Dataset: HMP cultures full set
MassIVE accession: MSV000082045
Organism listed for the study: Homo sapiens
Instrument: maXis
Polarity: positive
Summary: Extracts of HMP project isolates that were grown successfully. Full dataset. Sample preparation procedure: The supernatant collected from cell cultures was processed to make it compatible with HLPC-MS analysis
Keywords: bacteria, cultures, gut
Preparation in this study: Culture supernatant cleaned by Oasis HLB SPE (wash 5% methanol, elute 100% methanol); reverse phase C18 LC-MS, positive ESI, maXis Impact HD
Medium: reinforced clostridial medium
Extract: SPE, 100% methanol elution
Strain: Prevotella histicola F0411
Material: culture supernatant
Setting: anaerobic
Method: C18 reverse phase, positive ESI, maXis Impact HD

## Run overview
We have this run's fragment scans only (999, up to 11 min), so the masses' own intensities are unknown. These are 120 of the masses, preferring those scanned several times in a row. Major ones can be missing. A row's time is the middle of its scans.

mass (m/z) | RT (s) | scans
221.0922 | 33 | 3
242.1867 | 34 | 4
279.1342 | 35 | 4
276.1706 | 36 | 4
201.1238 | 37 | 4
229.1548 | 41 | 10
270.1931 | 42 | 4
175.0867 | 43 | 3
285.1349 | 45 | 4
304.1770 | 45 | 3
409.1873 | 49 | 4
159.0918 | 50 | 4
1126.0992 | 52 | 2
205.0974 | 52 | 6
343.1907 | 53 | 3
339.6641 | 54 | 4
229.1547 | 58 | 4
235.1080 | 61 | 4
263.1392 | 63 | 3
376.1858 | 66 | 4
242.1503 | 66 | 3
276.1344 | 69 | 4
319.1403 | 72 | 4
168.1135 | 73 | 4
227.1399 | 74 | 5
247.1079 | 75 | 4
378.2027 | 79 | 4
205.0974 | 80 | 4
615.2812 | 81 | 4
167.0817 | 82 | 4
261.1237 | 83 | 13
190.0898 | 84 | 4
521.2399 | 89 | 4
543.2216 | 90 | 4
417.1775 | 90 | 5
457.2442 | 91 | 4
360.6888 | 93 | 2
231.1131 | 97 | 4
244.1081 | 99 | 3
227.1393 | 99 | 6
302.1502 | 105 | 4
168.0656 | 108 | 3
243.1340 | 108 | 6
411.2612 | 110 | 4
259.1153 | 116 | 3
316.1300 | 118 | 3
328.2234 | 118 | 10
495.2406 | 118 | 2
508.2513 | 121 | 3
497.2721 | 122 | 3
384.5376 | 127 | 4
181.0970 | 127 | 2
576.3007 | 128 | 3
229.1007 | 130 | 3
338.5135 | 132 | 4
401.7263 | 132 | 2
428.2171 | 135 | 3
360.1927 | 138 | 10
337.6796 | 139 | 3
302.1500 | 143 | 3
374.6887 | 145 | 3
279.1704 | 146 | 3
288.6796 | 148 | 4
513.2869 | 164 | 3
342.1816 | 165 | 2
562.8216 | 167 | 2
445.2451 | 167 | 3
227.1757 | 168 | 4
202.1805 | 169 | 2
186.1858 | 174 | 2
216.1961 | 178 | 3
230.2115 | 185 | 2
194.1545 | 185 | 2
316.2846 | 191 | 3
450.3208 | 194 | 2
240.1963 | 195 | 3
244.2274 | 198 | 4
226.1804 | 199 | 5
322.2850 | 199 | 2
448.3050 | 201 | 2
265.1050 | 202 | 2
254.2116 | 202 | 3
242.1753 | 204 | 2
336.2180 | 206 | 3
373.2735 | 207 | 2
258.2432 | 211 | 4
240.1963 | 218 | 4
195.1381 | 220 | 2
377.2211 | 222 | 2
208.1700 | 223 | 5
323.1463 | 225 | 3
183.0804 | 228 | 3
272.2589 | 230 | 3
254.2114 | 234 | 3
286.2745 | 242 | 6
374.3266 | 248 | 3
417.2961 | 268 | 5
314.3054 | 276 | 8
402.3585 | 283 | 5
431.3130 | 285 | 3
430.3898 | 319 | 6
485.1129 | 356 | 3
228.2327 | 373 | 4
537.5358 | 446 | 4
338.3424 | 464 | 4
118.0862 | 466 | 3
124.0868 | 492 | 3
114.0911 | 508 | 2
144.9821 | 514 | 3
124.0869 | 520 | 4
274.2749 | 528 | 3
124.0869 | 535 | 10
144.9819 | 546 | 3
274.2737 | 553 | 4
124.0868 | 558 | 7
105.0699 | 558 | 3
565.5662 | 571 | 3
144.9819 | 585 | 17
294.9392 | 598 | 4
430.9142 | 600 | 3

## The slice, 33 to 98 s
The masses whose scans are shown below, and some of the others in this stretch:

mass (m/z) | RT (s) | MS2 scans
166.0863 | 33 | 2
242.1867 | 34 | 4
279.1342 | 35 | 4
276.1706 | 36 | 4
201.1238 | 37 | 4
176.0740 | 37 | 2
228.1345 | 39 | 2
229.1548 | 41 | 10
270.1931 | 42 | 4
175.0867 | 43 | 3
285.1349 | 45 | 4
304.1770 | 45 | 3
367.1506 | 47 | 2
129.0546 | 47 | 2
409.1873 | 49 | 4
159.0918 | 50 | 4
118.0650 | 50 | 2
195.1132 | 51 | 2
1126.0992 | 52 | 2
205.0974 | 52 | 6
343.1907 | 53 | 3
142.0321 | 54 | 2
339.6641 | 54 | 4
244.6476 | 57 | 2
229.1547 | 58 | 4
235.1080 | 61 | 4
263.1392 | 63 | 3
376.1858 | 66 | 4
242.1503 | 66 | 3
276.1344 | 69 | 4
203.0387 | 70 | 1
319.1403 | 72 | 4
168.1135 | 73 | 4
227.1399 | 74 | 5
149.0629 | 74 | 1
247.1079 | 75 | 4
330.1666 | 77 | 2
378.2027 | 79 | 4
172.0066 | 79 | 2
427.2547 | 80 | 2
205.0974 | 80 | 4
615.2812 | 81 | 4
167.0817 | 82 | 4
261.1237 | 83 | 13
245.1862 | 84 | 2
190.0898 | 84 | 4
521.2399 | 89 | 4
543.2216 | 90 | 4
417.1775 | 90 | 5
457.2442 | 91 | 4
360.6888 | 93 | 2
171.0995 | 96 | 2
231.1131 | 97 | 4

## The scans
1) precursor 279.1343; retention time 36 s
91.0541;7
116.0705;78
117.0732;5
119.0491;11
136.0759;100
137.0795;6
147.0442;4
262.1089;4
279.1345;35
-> Diagnostic: 136.0759 tyrosine immonium. Neutral formula C14H18N2O4 ([M+H]+); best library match tyrosyl-proline, SMILES NC(Cc1ccc(O)cc1)C(=O)N1CCCC1C(=O)O. Regioisomers cannot be ruled out by MS2.

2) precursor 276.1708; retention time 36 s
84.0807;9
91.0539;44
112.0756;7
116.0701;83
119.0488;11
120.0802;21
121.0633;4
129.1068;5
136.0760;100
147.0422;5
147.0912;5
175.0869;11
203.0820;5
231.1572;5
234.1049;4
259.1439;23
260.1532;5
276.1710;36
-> Fragments: 136.0760 C8H10NO+, 116.0701 C5H10NO2+, 91.0539 C7H7+. Ion formula C15H22N3O2+; adduct and structure open. (p = 0.99). Class: Carboxylic acids and derivatives.
Candidates for C15H21N3O2 [M+H]+, with the chance of each:
- 22% 3-(4-aminobutyl)-6-benzylpiperazine-2,5-dione, NCCCCC1NC(=O)C(Cc2ccccc2)NC1=O
- 6% CC(C)C1(C)N=C(C(N)Cc2ccc(O)cc2)NC1=O
- 72% something else

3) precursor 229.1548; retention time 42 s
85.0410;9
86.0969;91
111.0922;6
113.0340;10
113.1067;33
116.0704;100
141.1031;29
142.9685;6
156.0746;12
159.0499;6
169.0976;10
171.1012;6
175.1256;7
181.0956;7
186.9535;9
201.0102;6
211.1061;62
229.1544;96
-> Fragments: 116.0704 C5H10NO2+, 86.0969 C5H12N+. Ion C11H21N2O3+, likely [M+H]+ of C11H20N2O3; structure open. (p = 0.92) Class: Carboxylic acids and derivatives.

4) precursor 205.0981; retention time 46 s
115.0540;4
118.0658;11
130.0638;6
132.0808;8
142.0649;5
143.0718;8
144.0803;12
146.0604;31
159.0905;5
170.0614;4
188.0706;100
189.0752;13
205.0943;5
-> Neutral losses: H3N (ammonia) to 188.0706. Neutral formula C11H12N2O2 ([M+H]+); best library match Tryptophan, SMILES NC(Cc1c[nH]c2ccccc12)C(=O)O. Alternative with the same formula: O=C(O)CNCc1c[nH]c2ccccc12. Belongs to Organoheterocyclic compounds / Indoles and derivatives.

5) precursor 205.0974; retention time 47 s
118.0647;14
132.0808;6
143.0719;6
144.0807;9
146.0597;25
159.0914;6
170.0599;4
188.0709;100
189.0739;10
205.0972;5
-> Losses: H3N (ammonia) to 188.0709. C11H12N2O2, seen as [M+H]+. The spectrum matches Tryptophan, NC(Cc1c[nH]c2ccccc12)C(=O)O (MSI level 2). The isomer O=C(O)CNCc1c[nH]c2ccccc12 fits about as well.

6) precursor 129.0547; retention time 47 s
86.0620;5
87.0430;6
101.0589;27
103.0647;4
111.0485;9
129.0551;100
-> Fragment formulas: 101.0589 C5H9O2+, 87.0430 C4H7O2+. Ion C6H9O3+, likely [M+H]+ of C6H8O3; structure open. (p = 0.91).
Candidates for C6H8O3 [M+H]+, with the chance of each:
- 28% 5-hydroxy-4-methyl-3-methylideneoxolan-2-one, C=C1C(=O)OC(O)C1C
- 12% 5-hydroxy-6-methyl-4H-pyran-3-one, CC1=C(O)CC(=O)CO1
- 9% 3-hydroxy-2,4-dimethyl-2H-furan-5-one, CC1=C(O)C(C)OC1=O
- 8% Furaneol, CC1=C(O)C(=O)C(C)O1
- 43% something else

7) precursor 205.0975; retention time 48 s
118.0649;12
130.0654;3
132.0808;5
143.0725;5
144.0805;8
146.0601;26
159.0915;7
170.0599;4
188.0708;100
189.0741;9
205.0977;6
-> Losses: H3N (ammonia) to 188.0708. Level 2: Tryptophan | C11H12N2O2 | [M+H]+ | [nH]1cc(CC(N)C(=O)O)c2ccccc12 Ambiguous: O=C(O)CNCc1c[nH]c2ccccc12 fits too. (Organoheterocyclic compounds > Indoles and derivatives)

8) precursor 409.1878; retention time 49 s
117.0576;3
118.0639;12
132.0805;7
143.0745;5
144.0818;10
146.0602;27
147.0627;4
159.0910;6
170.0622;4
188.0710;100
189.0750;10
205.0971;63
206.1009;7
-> Appears at about the same time as scan 4, and together they fit one molecule, C11H12N2O2, as [M+H]+ there and [2M+H]+ here. The ion is then C22H25N4O4+.

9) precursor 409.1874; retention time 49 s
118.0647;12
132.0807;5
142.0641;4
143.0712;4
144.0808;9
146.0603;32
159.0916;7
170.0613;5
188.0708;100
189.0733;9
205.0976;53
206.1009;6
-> Comes out with scan 4, and together they fit one molecule, C11H12N2O2, as [M+H]+ there and [2M+H]+ here. That would make the ion C22H25N4O4+.

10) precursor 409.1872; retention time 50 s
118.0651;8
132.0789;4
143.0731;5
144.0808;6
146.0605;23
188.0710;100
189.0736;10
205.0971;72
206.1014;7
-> Comes out with scan 4, and together they fit one molecule, C11H12N2O2, as [M+H]+ there and [2M+H]+ here. The ion is then C22H25N4O4+.

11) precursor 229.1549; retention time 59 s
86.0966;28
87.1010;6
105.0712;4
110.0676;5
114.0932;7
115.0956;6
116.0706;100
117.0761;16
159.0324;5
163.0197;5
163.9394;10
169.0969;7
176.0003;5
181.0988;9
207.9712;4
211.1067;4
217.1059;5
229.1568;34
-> Fragments: 169.0969 C8H13N2O2+, 116.0706 C5H10NO2+, 86.0966 C5H12N+. Ion C11H21N2O3+, likely [M+H]+ of C11H20N2O3; structure open. (p = 0.94). Class: Carboxylic acids and derivatives.
Candidates for C11H20N2O3 [M+H]+, with the chance of each:
- 13% H-Ile-Pro-OH, CCC(C)C(N)C(=O)N1CCCC1C(=O)O
- 87% something else

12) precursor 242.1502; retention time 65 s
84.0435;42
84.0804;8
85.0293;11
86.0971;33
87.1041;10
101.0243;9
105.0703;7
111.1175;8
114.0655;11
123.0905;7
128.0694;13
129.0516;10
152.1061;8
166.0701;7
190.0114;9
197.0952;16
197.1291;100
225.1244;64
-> Fragment formulas: 225.1244 C11H17N2O3+, 197.1291 C10H17N2O2+, 128.0694 C6H10NO2+, 86.0971 C5H12N+, 85.0293 C4H5O2+, 84.0435 C4H6NO+. Ion C11H20N3O3+, likely [M+H]+ of C11H19N3O3; structure open. (p = 0.87). Class: Carboxylic acids and derivatives.
Candidates for C11H19N3O3 [M+H]+, with the chance of each:
- 11% CCC(C)C(NC(=O)C1CCC(=O)N1)C(N)=O (in silico)
- 7% CC(C)CC(NC(=O)C1CCC(=O)N1)C(N)=O
- 82% something else

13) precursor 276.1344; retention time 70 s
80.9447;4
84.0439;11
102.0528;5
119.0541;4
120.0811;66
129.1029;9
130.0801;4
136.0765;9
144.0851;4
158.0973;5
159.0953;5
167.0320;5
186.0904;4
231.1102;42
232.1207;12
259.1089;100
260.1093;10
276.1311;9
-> Fragment formulas: 259.1089 C14H15N2O3+, 186.0904 C12H12NO+, 136.0765 C8H10NO+, 129.1029 C6H13N2O+, 120.0811 C8H10N+, 84.0439 C4H6NO+. Ion formula C14H18N3O3+; adduct and structure open. (p = 1.00) Class: Carboxylic acids and derivatives.

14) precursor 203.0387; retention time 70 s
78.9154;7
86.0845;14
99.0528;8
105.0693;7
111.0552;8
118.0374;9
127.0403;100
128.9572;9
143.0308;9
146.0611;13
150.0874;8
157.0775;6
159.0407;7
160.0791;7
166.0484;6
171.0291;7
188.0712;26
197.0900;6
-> Small ions: 105.0693 C8H9+. No formula scored well. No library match.

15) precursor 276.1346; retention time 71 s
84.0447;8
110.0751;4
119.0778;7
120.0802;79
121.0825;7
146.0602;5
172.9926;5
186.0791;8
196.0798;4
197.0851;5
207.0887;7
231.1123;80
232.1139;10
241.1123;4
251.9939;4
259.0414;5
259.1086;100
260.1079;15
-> Assigned ions: 259.1086 C14H15N2O3+, 231.1123 C13H15N2O2+, 146.0602 C9H8NO+, 120.0802 C8H10N+, 84.0447 C4H6NO+. Ion formula C14H18N3O3+; adduct and structure open. (p = 1.00) Class: Carboxylic acids and derivatives.

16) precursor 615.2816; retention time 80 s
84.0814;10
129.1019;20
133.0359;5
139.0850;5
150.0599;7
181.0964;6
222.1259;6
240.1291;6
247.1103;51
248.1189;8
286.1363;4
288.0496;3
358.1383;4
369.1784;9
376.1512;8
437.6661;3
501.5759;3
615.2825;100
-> Fragment formulas: 240.1291 C6H18N5O5+, 181.0964 C9H13N2O2+, 129.1019 C6H13N2O+, 84.0814 C5H10N+. Ion C26H43N6O9S+, likely [M+H]+ of C26H42N6O9S; structure open. (p = 0.91).
Candidates for C26H42N6O9S [M+H]+, with the chance of each:
- 23% CSCCC(NC(=O)C1CCCN1C(=O)C(CCC(=O)O)NC(=O)C(CCCCN)NC(=O)C1CCC(=O)N1)C(=O)O (in silico)
- 77% something else

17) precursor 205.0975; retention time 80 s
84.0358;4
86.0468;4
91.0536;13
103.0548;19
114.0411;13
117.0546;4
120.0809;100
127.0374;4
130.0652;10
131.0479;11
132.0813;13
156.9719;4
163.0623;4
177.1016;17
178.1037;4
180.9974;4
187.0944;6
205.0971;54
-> Fragment formulas: 177.1016 C10H13N2O+, 120.0809 C8H10N+, 103.0548 C8H7+. Ion C11H13N2O2+, likely [M+H]+ of C11H12N2O2; structure open. (p = 0.95). Class: Carboxylic acids and derivatives.
Candidates for C11H12N2O2 [M+H]+, with the chance of each:
- 33% O=C1CNC(=O)C(Cc2ccccc2)N1
- 67% something else

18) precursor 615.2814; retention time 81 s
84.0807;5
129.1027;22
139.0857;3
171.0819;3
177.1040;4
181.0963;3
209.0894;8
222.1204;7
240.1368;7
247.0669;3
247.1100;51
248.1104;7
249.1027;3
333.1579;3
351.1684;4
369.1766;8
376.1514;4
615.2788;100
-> Assigned product ions: 351.1684 C13H27N4O5S+, 247.0669 C7H11N4O6+, 181.0963 C9H13N2O2+, 139.0857 C7H11N2O+, 129.1027 C6H13N2O+, 84.0807 C5H10N+. Ion C26H43N6O9S+, likely [M+H]+ of C26H42N6O9S; structure open. (p = 0.91). Class: Polypeptides.
Candidates for C26H42N6O9S [M+H]+, with the chance of each:
- 23% CSCCC(NC(=O)C1CCCN1C(=O)C(CCC(=O)O)NC(=O)C(CCCCN)NC(=O)C1CCC(=O)N1)C(=O)O (in silico)
- 77% something else

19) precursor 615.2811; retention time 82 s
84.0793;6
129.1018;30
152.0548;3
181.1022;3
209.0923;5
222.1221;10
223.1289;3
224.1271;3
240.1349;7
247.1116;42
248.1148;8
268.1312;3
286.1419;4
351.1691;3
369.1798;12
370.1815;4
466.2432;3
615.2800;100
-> Peaks explained: 222.1221 C11H16N3O2+, 129.1018 C6H13N2O+, 84.0793 C5H10N+. Ion C26H43N6O9S+, likely [M+H]+ of C26H42N6O9S; structure open. (p = 0.91). Class: Polypeptides.
Candidates for C26H42N6O9S [M+H]+, with the chance of each:
- 23% CSCCC(NC(=O)C1CCCN1C(=O)C(CCC(=O)O)NC(=O)C(CCCCN)NC(=O)C1CCC(=O)N1)C(=O)O (in silico)
- 77% something else

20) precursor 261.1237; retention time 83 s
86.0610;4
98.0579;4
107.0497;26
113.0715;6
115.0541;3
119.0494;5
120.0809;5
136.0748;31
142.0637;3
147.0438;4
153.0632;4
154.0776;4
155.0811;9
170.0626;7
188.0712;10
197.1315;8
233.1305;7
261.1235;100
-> Assigned ions: 188.0712 C11H10NO2+, 155.0811 C7H11N2O2+, 136.0748 C8H10NO+, 120.0809 C8H10N+, 113.0715 C5H9N2O+, 107.0497 C7H7O+. Ion formula C14H17N2O3+; adduct and structure open. (p = 1.00) Class: Carboxylic acids and derivatives.

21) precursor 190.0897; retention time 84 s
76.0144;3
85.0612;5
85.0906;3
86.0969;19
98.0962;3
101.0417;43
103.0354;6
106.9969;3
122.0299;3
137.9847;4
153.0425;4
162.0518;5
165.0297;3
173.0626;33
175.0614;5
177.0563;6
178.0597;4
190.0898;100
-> Peaks explained: 173.0626 C8H13O2S+, 101.0417 C5H9S+, 98.0962 C6H12N+, 86.0969 C5H12N+. Ion C8H16NO2S+, likely [M+H]+ of C8H15NO2S; structure open. (p = 0.98) Class: Carboxylic acids and derivatives.

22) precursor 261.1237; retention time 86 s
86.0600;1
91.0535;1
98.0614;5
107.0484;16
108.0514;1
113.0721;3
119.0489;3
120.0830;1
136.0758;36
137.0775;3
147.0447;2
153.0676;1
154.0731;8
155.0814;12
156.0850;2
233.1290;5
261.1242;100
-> Diagnostic: 136.0758 tyrosine immonium, 107.0484 hydroxybenzyl. C14H16N2O3, [M+H]+: cyclo(tyrosyl-prolyl) or an isomer (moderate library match). C(c1ccc(O)cc1)C1N=C(O)C2CCCN2C1=O. Class: Organic acids and derivatives / Carboxylic acids and derivatives.

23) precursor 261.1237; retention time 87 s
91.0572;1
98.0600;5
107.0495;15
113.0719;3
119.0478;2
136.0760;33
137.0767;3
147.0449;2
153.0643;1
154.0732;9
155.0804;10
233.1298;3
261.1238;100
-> Assigned ions: 155.0804 C7H11N2O2+, 153.0643 C7H9N2O2+, 136.0760 C8H10NO+, 119.0478 C8H7O+, 107.0495 C7H7O+, 98.0600 C5H8NO+. Tentative: cyclo(tyrosyl-prolyl) (C14H16N2O3, [M+H]+), O=C1C(Cc2ccc(O)cc2)N=C(O)C2CCCN12, or a close isomer. Compound class: Organic acids and derivatives / Carboxylic acids and derivatives.

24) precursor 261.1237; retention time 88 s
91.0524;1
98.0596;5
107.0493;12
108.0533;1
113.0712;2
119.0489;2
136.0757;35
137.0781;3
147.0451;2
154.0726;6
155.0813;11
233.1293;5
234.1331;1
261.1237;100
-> Characteristic ions: 136.0757 tyrosine immonium, 107.0493 hydroxybenzyl. Level 3: C14H16N2O3 | [M+H]+ | cyclo(tyrosyl-prolyl) or isomer | O=C1C(Cc2ccc(O)cc2)N=C(O)C2CCCN12. Belongs to Organic acids and derivatives > Carboxylic acids and derivatives.

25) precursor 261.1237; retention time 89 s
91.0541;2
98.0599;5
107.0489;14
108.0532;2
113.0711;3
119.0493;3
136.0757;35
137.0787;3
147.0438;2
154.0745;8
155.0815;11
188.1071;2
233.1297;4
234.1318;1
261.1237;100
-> Characteristic ions: 136.0757 tyrosine immonium, 107.0489 hydroxybenzyl. C14H16N2O3, [M+H]+: cyclo(tyrosyl-prolyl) or an isomer (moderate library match). O=C1C(Cc2ccc(O)cc2)N=C(O)C2CCCN12

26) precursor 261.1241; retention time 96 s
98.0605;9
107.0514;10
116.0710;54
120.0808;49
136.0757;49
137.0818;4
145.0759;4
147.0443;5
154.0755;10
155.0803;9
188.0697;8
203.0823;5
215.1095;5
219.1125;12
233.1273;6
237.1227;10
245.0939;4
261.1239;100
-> Precursor loses CO to 233.1273, C2H2O to 219.1125. Fragments: 136.0757 C8H10NO+, 120.0808 C8H10N+, 116.0710 C5H10NO2+. [M+H]+ of C14H16N2O3; probably cyclo(tyrosyl-prolyl), O=C1NC(Cc2ccc(O)cc2)C(=O)N2CCCC12 or a near isomer. (p = 0.83)

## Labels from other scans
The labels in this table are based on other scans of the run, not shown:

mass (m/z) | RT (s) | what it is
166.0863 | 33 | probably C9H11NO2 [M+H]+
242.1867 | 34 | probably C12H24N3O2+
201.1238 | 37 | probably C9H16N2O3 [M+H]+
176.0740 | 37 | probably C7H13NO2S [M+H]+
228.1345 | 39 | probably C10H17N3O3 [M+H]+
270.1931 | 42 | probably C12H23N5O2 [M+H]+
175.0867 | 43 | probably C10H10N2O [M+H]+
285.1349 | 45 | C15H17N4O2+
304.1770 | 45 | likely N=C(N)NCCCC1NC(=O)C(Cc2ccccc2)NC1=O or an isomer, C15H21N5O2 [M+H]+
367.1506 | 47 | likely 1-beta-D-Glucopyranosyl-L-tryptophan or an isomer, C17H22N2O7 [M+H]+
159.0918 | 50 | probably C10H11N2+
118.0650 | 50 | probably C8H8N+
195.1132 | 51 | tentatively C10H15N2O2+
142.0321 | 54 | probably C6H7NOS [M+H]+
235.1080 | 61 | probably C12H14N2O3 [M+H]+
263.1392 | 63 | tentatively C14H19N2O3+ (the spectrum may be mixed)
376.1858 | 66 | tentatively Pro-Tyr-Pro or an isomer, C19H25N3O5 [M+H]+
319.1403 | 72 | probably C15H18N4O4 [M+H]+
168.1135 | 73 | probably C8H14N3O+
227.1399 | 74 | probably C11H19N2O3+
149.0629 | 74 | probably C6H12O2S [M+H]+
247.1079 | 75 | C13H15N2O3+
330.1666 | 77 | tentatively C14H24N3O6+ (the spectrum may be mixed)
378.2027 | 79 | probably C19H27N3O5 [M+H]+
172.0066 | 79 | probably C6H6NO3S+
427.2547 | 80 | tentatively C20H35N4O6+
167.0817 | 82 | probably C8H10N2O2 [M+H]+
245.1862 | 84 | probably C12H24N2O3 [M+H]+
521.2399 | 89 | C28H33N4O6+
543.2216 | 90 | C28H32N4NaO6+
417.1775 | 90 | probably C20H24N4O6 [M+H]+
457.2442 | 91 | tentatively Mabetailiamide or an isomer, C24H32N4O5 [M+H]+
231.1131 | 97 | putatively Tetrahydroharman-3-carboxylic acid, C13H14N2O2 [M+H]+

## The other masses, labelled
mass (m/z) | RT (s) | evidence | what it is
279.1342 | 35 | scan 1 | putatively tyrosyl-proline, C14H18N2O4 [M+H]+
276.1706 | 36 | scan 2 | C15H22N3O2+
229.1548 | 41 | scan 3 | probably C11H20N2O3 [M+H]+
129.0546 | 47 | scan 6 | probably C6H8O3 [M+H]+
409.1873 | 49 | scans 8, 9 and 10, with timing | probably [2M+H]+ of the molecule that gives 205.0974 (putatively Tryptophan or an isomer)
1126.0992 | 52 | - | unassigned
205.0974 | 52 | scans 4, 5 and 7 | putatively Tryptophan or an isomer, C11H12N2O2 [M+H]+
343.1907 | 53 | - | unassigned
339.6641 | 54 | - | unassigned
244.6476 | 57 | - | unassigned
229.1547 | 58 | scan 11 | probably C11H20N2O3 [M+H]+
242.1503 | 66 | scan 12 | probably C11H19N3O3 [M+H]+
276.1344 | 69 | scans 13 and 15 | C14H18N3O3+
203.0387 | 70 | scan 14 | unassigned
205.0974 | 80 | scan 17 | probably C11H12N2O2 [M+H]+
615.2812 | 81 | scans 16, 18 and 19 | probably C26H42N6O9S [M+H]+
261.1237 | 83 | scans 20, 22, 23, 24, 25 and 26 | likely cyclo(tyrosyl-prolyl) or an isomer, C14H16N2O3 [M+H]+
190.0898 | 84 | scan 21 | probably C8H15NO2S [M+H]+
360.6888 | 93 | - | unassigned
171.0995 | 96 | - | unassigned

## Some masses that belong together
- At 52 s, 2 masses probably come from one molecule, putatively Tryptophan or an isomer (C11H12N2O2): 205.0974 [M+H]+ and 409.1873 [2M+H]+.